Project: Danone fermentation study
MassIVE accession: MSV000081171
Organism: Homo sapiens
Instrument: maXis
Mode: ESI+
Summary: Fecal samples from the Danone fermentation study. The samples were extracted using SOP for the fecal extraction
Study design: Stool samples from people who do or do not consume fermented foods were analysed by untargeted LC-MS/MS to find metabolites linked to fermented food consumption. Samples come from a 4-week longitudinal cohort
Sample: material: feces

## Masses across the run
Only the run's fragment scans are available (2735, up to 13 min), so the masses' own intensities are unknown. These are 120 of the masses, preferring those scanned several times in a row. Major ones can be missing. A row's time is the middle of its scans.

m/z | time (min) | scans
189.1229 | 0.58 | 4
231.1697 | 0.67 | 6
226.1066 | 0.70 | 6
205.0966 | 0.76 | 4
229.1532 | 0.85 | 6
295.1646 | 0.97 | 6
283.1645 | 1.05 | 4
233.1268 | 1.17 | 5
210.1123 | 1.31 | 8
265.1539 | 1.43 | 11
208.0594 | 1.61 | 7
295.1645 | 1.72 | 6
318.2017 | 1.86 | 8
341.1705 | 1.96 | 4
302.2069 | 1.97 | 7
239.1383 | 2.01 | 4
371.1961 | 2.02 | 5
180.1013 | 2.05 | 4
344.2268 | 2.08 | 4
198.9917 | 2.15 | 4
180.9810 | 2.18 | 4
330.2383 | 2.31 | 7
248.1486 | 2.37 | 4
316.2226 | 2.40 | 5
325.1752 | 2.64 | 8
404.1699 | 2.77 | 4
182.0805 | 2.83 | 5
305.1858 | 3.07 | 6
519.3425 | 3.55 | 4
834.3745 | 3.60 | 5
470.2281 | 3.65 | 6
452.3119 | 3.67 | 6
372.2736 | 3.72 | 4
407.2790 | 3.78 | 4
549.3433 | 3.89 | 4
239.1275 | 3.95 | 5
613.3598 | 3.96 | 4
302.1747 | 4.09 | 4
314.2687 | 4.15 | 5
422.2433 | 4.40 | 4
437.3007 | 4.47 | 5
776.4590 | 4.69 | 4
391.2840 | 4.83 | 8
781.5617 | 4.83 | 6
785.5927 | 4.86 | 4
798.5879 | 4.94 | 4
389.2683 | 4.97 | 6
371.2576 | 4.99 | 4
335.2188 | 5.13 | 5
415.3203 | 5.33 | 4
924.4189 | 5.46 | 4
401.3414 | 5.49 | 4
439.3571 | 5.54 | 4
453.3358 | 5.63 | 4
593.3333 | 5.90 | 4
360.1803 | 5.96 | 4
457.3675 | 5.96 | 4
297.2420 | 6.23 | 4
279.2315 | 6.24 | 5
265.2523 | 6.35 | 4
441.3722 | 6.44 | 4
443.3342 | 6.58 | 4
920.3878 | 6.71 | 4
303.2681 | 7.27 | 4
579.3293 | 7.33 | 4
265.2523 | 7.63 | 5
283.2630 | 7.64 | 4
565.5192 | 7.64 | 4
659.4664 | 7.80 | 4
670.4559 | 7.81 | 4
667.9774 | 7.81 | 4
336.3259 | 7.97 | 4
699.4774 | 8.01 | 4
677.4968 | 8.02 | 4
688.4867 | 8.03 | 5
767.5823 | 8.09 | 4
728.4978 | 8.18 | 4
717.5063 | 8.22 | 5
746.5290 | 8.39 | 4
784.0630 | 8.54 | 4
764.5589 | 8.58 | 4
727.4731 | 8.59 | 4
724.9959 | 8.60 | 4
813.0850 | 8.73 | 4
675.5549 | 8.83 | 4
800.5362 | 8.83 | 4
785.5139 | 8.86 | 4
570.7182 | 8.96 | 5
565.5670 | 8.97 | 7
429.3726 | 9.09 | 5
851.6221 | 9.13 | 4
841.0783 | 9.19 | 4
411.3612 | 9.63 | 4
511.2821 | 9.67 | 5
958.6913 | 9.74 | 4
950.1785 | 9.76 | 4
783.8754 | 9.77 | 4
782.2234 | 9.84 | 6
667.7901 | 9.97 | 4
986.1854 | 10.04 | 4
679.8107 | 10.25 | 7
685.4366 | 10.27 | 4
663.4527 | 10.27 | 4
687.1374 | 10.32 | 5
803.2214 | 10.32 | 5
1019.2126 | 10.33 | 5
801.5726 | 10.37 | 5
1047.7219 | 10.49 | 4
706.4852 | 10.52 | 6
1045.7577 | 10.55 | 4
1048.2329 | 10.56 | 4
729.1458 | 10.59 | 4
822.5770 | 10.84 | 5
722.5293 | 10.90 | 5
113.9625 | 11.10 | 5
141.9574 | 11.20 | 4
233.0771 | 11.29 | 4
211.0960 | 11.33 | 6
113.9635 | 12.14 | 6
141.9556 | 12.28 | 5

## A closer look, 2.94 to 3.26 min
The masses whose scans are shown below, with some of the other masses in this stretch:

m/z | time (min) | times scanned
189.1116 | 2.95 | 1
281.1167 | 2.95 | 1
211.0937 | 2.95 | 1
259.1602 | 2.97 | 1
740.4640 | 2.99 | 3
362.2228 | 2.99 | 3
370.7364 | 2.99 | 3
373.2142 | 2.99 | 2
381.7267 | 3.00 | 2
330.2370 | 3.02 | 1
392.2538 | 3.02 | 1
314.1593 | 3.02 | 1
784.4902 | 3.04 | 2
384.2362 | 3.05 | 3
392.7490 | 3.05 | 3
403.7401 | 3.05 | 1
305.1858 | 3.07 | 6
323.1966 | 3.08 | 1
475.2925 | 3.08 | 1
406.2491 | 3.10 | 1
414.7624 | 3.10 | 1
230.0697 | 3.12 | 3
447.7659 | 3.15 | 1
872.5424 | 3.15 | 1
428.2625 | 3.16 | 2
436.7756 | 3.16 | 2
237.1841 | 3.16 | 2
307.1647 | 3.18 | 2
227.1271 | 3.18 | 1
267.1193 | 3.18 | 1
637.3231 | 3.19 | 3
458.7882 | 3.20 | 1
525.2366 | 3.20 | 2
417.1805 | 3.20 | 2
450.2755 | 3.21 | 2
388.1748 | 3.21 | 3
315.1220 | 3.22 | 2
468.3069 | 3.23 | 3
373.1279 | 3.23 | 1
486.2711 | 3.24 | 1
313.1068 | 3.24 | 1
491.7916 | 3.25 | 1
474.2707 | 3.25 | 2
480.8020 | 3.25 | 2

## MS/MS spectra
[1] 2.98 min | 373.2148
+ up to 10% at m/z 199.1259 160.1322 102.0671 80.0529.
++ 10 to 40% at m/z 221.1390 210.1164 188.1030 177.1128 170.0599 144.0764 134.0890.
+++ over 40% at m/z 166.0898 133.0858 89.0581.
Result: Likely magnesium adduct ion: MgC11H33N4O8+.

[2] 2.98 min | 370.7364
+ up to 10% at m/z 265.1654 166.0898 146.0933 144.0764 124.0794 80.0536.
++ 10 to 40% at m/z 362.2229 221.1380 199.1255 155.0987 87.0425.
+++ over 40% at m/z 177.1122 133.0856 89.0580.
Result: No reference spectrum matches. No formula scored well. Fragments with one fitting formula: 144.0764 C5H10N3O2+, 133.0856 C6H13O3+. Possible markers: 133.0856 (polyethylene glycol unit).

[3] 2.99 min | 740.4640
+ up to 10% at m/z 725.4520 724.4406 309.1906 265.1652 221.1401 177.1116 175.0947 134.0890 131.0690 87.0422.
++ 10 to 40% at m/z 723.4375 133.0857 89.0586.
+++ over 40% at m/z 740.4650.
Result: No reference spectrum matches. No formula scored well. Fragments with one fitting formula: 133.0857 C6H13O3+, 89.0586 C4H9O2+. Possible markers: 133.0857 (polyethylene glycol unit), 89.0586 (polyethylene glycol unit).

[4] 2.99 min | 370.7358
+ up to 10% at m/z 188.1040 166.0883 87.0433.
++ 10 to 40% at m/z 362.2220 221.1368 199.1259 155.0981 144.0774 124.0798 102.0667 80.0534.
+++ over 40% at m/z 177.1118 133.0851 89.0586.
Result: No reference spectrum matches. No formula scored well. Fragments with one fitting formula: 133.0851 C6H13O3+, 87.0433 C4H7O2+. Possible markers: 133.0851 (polyethylene glycol unit).

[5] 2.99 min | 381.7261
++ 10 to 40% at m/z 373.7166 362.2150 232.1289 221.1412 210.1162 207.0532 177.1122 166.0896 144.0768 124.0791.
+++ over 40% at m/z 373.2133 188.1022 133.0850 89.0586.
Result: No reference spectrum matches. No formula scored well. Fragments with one fitting formula: 133.0850 C6H13O3+, 89.0586 C4H9O2+. Possible markers: 133.0850 (polyethylene glycol unit), 89.0586 (polyethylene glycol unit).

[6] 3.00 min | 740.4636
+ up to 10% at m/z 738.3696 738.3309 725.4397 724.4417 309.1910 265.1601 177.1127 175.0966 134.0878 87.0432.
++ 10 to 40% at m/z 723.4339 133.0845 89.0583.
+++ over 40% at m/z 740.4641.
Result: Likely HO-PEG16-OH, OCCOCCOCCOCCOCCOCCOCCOCCOCCOCCOCCOCCOCCOCCOCCOCCO (C32H66O17, [M+NH4]+). This scan alone may not settle the call.
Annotated peaks:
  87.0432 C4H7O2+
  89.0583 C4H9O2+ (*CCOCCO)
  133.0845 C6H13O3+ (*CCOCCOCCO)
  723.4339 C32H67O17+ loss of NH3
  740.4641 C32H70NO17+ precursor
Candidates for C32H66O17 [M+NH4]+, with the chance of each:
  HO-PEG16-OH, OCCOCCOCCOCCOCCOCCOCCOCCOCCOCCOCCOCCOCCOCCOCCOCCO: 0.73
  other: 0.27

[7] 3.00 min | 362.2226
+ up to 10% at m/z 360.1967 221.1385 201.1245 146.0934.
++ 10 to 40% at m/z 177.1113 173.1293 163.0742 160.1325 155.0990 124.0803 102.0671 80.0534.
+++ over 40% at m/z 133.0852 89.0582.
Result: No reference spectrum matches. No formula scored well. Fragments with one fitting formula: 160.1325 C8H18NO2+, 133.0852 C6H13O3+. Possible markers: 133.0852 (polyethylene glycol unit).

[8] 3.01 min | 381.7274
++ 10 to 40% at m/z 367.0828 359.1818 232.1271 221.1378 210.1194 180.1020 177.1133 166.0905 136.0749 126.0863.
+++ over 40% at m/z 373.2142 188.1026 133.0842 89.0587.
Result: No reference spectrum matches. No formula scored well. Fragments with one fitting formula: 136.0749 C8H10NO+, 89.0587 C4H9O2+. Possible markers: 136.0749 (tyrosine immonium), 89.0587 (polyethylene glycol unit).

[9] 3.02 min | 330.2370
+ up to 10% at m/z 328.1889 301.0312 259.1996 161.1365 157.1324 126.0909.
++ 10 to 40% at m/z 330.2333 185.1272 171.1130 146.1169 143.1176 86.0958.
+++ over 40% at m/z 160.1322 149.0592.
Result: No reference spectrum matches. No formula scored well. Fragments with one fitting formula: 160.1322 C8H18NO2+, 157.1324 C8H17N2O+, 146.1169 C7H16NO2+, 143.1176 C7H15N2O+, 126.0909 C7H12NO+, 86.0958 C5H12N+.

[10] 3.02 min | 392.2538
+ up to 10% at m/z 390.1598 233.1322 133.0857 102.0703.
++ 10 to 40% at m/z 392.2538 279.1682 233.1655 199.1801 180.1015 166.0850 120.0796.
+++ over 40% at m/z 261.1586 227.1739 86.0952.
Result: C21H34N3O4+; most likely C21H33N3O4 as [M+H]+. No structure assigned.
Annotated peaks:
  86.0952 C5H12N+
  120.0796 C8H10N+
  166.0850 C9H12NO2+
  180.1015 C10H14NO2+
  199.1801 C11H23N2O+ loss of C10H11NO3
  227.1739 C12H23N2O2+ loss of C9H11NO2
  233.1322 C18H17+
  261.1586 C15H21N2O2+ loss of C6H13NO2
  279.1682 C15H23N2O3+ loss of C6H11NO
  392.2538 C21H34N3O4+ precursor
Candidates for C21H33N3O4 [M+H]+, with the chance of each:
  Leu-Leu-Phe, CC(C)CC(N)C(=O)NC(CC(C)C)C(=O)NC(Cc1ccccc1)C(=O)O: 0.14
  Ile-Leu-Phe, CCC(C)C(N)C(=O)NC(CC(C)C)C(=O)NC(Cc1ccccc1)C(=O)O: 0.05
  Ile-Ile-Phe, CCC(C)C(N)C(=O)NC(C(=O)NC(Cc1ccccc1)C(=O)O)C(C)CC: 0.04
  Leu-Ile-Phe, CCC(C)C(NC(=O)C(N)CC(C)C)C(=O)NC(Cc1ccccc1)C(=O)O: 0.03
  other: 0.74

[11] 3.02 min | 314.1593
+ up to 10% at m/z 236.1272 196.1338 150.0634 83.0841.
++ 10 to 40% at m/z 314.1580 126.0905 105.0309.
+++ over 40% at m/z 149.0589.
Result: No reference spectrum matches. Tentative formulas, best first: C15H24NO6+ 0.65. The first would be C15H23NO6 as [M+H]+. If C15H24NO6+: fragments: 236.1272 C13H18NO3+, 149.0589 C9H9O2+, 126.0905 C7H12NO+, 83.0841 C6H11+.

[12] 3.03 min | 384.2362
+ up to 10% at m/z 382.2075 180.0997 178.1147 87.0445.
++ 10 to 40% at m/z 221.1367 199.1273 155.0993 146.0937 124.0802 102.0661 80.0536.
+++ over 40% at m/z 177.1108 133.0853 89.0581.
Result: Ion formula probably C20H34NO6+. This scan alone may not settle the call. Some main peaks are unassigned, so the spectrum may be mixed.

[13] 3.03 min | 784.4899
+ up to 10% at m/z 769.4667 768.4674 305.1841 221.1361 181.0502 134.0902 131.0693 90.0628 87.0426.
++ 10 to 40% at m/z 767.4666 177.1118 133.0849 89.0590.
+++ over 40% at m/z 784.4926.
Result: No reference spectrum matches. No formula scored well. Fragments with one fitting formula: 133.0849 C6H13O3+, 131.0693 C6H11O3+, 89.0590 C4H9O2+. Possible markers: 133.0849 (polyethylene glycol unit), 89.0590 (polyethylene glycol unit).

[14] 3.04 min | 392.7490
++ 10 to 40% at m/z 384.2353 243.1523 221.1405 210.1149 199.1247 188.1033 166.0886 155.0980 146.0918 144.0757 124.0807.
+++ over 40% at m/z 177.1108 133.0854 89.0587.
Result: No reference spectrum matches. No formula scored well. Fragments with one fitting formula: 146.0918 C5H12N3O2+, 144.0757 C5H10N3O2+, 133.0854 C6H13O3+, 89.0587 C4H9O2+. Possible markers: 133.0854 (polyethylene glycol unit), 89.0587 (polyethylene glycol unit).

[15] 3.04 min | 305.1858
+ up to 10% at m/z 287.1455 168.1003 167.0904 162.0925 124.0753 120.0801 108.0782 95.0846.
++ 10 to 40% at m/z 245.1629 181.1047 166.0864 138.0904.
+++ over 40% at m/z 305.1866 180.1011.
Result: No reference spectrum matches. Tentative formulas, best first: C17H25N2O3+ 0.45. Neutral losses: C2H4O2 to 245.1629. Fragments with one fitting formula: 138.0904 C8H12NO+, 124.0753 C7H10NO+, 95.0846 C7H11+.

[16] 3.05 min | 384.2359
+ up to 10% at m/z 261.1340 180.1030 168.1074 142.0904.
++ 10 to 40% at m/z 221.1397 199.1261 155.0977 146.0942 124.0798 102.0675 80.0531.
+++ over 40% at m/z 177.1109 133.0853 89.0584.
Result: Ion formula probably C20H34NO6+. This scan alone may not settle the call.
Annotated peaks:
  89.0584 C4H9O2+
  133.0853 C6H13O3+
  177.1109 C8H17O4+
  221.1397 C13H19NO2+•

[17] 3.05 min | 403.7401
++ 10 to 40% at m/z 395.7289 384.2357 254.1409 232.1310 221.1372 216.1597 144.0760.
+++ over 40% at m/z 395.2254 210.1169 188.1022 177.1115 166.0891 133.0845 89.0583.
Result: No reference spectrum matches. No formula scored well. Fragments with one fitting formula: 144.0760 C5H10N3O2+.

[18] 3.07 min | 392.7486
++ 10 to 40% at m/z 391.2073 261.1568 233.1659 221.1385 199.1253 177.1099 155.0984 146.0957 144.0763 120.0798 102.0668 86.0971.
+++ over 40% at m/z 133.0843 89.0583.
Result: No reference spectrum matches. No formula scored well. Fragments with one fitting formula: 146.0957 C10H12N+, 144.0763 C5H10N3O2+, 120.0798 C8H10N+. Possible markers: 120.0798 (phenylalanine immonium).

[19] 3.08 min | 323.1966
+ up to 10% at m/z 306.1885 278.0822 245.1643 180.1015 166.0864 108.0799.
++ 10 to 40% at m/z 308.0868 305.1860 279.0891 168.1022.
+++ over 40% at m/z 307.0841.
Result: Ion formula probably C17H27N2O4+. This scan alone may not settle the call.

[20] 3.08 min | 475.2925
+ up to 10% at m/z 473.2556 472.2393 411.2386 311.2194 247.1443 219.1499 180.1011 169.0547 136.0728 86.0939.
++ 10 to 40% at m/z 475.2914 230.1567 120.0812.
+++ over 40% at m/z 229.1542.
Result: Ion formula probably C25H39N4O5+. This scan alone may not settle the call.
Annotated peaks:
  180.1011 C10H14NO2+
  229.1542 C11H21N2O3+
  311.2194 C18H31O4+ loss of C7H8N4O
  475.2914 C25H39N4O5+ precursor

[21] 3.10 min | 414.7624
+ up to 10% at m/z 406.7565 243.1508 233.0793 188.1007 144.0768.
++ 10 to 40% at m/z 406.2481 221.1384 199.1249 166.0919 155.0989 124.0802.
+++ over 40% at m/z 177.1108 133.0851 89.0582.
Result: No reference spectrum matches. No formula scored well. Fragments with one fitting formula: 133.0851 C6H13O3+. Possible markers: 133.0851 (polyethylene glycol unit).

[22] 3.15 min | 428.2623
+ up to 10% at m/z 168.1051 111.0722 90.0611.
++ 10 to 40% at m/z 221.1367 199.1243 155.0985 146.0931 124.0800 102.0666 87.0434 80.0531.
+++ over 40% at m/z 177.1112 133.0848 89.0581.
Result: Ion formula probably C22H38NO7+. This scan alone may not settle the call.
Annotated peaks:
  87.0434 C4H7O2+
  133.0848 C6H13O3+
  177.1112 C8H17O4+
  221.1367 C10H21O5+

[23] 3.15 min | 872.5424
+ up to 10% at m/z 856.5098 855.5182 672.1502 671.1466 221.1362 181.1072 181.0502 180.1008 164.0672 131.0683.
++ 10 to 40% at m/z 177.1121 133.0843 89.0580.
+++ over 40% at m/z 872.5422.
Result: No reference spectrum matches. No formula scored well.

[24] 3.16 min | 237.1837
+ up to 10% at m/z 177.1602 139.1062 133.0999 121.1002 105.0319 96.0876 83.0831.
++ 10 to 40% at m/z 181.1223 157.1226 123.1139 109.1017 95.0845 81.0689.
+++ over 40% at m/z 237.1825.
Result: The ion is C15H25O2+. This scan alone may not settle the call.

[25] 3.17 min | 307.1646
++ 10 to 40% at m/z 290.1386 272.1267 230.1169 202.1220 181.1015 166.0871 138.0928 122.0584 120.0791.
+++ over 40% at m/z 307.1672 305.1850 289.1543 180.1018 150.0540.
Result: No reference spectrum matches. No formula scored well. Neutral losses: H2O + NH3 to 272.1267.

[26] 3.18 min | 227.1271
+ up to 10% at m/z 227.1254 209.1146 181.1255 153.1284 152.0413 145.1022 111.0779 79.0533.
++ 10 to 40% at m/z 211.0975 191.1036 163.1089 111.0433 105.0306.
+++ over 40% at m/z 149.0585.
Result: C12H19O4+; most likely C12H18O4 as [M+H]+. No structure assigned. This scan alone may not settle the call.
Annotated peaks:
  111.0433 C6H7O2+ loss of C6H12O2
  149.0585 C9H9O2+
  227.1254 C12H19O4+ precursor
Candidates for C12H18O4 [M+H]+, with the chance of each:
  Senkyunolide N, CCCCC1OC(=O)C2=C1CCC(O)C2O: 0.13
  other: 0.87

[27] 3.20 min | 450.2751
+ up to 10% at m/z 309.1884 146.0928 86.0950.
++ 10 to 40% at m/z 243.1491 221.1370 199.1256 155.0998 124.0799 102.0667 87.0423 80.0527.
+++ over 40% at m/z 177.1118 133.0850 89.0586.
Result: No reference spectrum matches. No formula scored well. Fragments with one fitting formula: 133.0850 C6H13O3+. Possible markers: 133.0850 (polyethylene glycol unit).

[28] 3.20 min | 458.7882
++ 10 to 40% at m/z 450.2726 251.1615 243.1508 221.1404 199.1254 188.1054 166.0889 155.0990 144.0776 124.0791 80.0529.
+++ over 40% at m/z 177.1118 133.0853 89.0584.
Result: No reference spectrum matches. No formula scored well. Fragments with one fitting formula: 133.0853 C6H13O3+. Possible markers: 133.0853 (polyethylene glycol unit).

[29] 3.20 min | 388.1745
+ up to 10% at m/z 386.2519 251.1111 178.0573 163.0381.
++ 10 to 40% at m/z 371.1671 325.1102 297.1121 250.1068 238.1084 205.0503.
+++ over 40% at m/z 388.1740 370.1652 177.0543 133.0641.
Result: Ion formula probably C21H26NO6+. This scan alone may not settle the call.
Annotated peaks:
  133.0641 C9H9O+
  163.0381 C9H7O3+
  177.0543 C10H9O3+
  250.1068 C13H16NO4+ loss of C8H10O2
  297.1121 C21H15NO+•
  388.1740 C21H26NO6+ precursor

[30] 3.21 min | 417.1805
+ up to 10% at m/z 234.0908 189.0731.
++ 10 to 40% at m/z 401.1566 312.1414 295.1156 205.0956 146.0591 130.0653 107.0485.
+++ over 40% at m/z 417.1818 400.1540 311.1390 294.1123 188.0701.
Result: C25H25N2O4+; most likely C25H24N2O4 as [M+H]+. No structure assigned.

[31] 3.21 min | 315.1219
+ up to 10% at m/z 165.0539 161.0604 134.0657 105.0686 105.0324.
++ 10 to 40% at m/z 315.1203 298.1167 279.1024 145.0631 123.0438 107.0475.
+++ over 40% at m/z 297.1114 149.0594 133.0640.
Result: C18H19O5+; most likely C18H18O5 as [M+H]+. No structure assigned.
Annotated peaks:
  105.0324 C7H5O+
  105.0686 C8H9+
  123.0438 C7H7O2+ loss of C11H12O3
  133.0640 C9H9O+ loss of C9H10O4
  145.0631 C10H9O+ loss of C8H10O4
  149.0594 C9H9O2+ loss of C9H10O3
  165.0539 C9H9O3+ loss of C9H10O2
  297.1114 C18H17O4+ loss of H2O
  315.1203 C18H19O5+ precursor
Candidates for C18H18O5 [M+H]+, with the chance of each:
  5-Hydroxyenterolactone, O=C1OCC(Cc2cccc(O)c2)C1Cc1cc(O)cc(O)c1: 0.26
  4'-Hydroxyenterolactone, O=C1OCC(Cc2ccc(O)c(O)c2)C1Cc1cccc(O)c1: 0.10
  4-Hydroxyenterolactone, O=C1OCC(Cc2cccc(O)c2)C1Cc1ccc(O)c(O)c1: 0.08
  6'-Hydroxyenterolactone, O=C1OCC(Cc2cc(O)ccc2O)C1Cc1cccc(O)c1: 0.04
  6-Hydroxyenterolactone, O=C1OCC(Cc2cccc(O)c2)C1Cc1cc(O)ccc1O: 0.04
  other: 0.48

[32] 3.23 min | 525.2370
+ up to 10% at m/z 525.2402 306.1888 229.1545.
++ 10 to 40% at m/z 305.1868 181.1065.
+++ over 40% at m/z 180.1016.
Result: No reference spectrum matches. Tentative formulas, best first: C24H37N4O7S+ 0.08.

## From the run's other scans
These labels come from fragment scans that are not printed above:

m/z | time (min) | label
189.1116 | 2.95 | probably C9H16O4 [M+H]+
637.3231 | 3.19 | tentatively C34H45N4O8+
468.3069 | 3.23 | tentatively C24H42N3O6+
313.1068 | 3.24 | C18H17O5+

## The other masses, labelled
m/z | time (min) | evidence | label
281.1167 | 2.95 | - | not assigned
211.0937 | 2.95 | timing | probably [M+Na]+ of the molecule that gives 189.1116 (C9H16O4)
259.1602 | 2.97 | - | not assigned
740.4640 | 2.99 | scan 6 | likely HO-PEG16-OH, C32H66O17 [M+NH4]+, usually a lab contaminant
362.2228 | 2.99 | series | probably a PEG-type polymer or detergent, in a series 44.026 Da apart in neutral mass
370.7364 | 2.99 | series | probably a PEG-type polymer or detergent, in a series 44.026 Da apart in neutral mass
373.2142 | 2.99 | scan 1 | probably a magnesium adduct ion
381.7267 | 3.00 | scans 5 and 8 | not assigned
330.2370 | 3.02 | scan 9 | not assigned
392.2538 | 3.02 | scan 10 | probably C21H33N3O4 [M+H]+
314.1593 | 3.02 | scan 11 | not assigned
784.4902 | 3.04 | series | probably a PEG-type polymer or detergent, in a series 44.026 Da apart in neutral mass
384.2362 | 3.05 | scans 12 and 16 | tentatively C20H34NO6+ (the spectrum may be mixed), in a PEG-type series, so probably a contaminant
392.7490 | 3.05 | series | probably a PEG-type polymer or detergent, in a series 44.026 Da apart in neutral mass
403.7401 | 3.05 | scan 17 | not assigned
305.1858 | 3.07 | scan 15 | not assigned
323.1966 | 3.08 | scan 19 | tentatively C17H27N2O4+
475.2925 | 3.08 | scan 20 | tentatively C25H39N4O5+
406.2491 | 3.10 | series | probably a PEG-type polymer or detergent, in a series 44.026 Da apart in neutral mass
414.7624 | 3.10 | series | probably a PEG-type polymer or detergent, in a series 44.026 Da apart in neutral mass
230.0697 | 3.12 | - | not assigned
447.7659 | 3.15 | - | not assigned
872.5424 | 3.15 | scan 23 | not assigned
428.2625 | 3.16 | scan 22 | tentatively C22H38NO7+, in a PEG-type series, so probably a contaminant
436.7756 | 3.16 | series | probably a PEG-type polymer or detergent, in a series 44.026 Da apart in neutral mass
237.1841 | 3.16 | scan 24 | probably C15H25O2+
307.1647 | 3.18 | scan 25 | not assigned
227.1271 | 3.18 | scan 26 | probably C12H18O4 [M+H]+
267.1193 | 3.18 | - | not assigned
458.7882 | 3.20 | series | probably a PEG-type polymer or detergent, in a series 44.026 Da apart in neutral mass
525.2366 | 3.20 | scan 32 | not assigned
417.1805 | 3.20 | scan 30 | probably C25H24N2O4 [M+H]+
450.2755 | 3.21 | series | probably a PEG-type polymer or detergent, in a series 44.026 Da apart in neutral mass
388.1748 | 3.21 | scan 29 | tentatively C21H26NO6+
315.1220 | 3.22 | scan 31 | probably C18H18O5 [M+H]+
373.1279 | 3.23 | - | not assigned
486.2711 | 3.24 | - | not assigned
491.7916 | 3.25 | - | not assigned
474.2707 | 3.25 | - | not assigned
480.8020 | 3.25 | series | probably a PEG-type polymer or detergent, in a series 44.026 Da apart in neutral mass

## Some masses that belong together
- At 2.95 min, 2 masses probably come from one molecule, C9H16O4: 189.1116 [M+H]+ and 211.0937 [M+Na]+.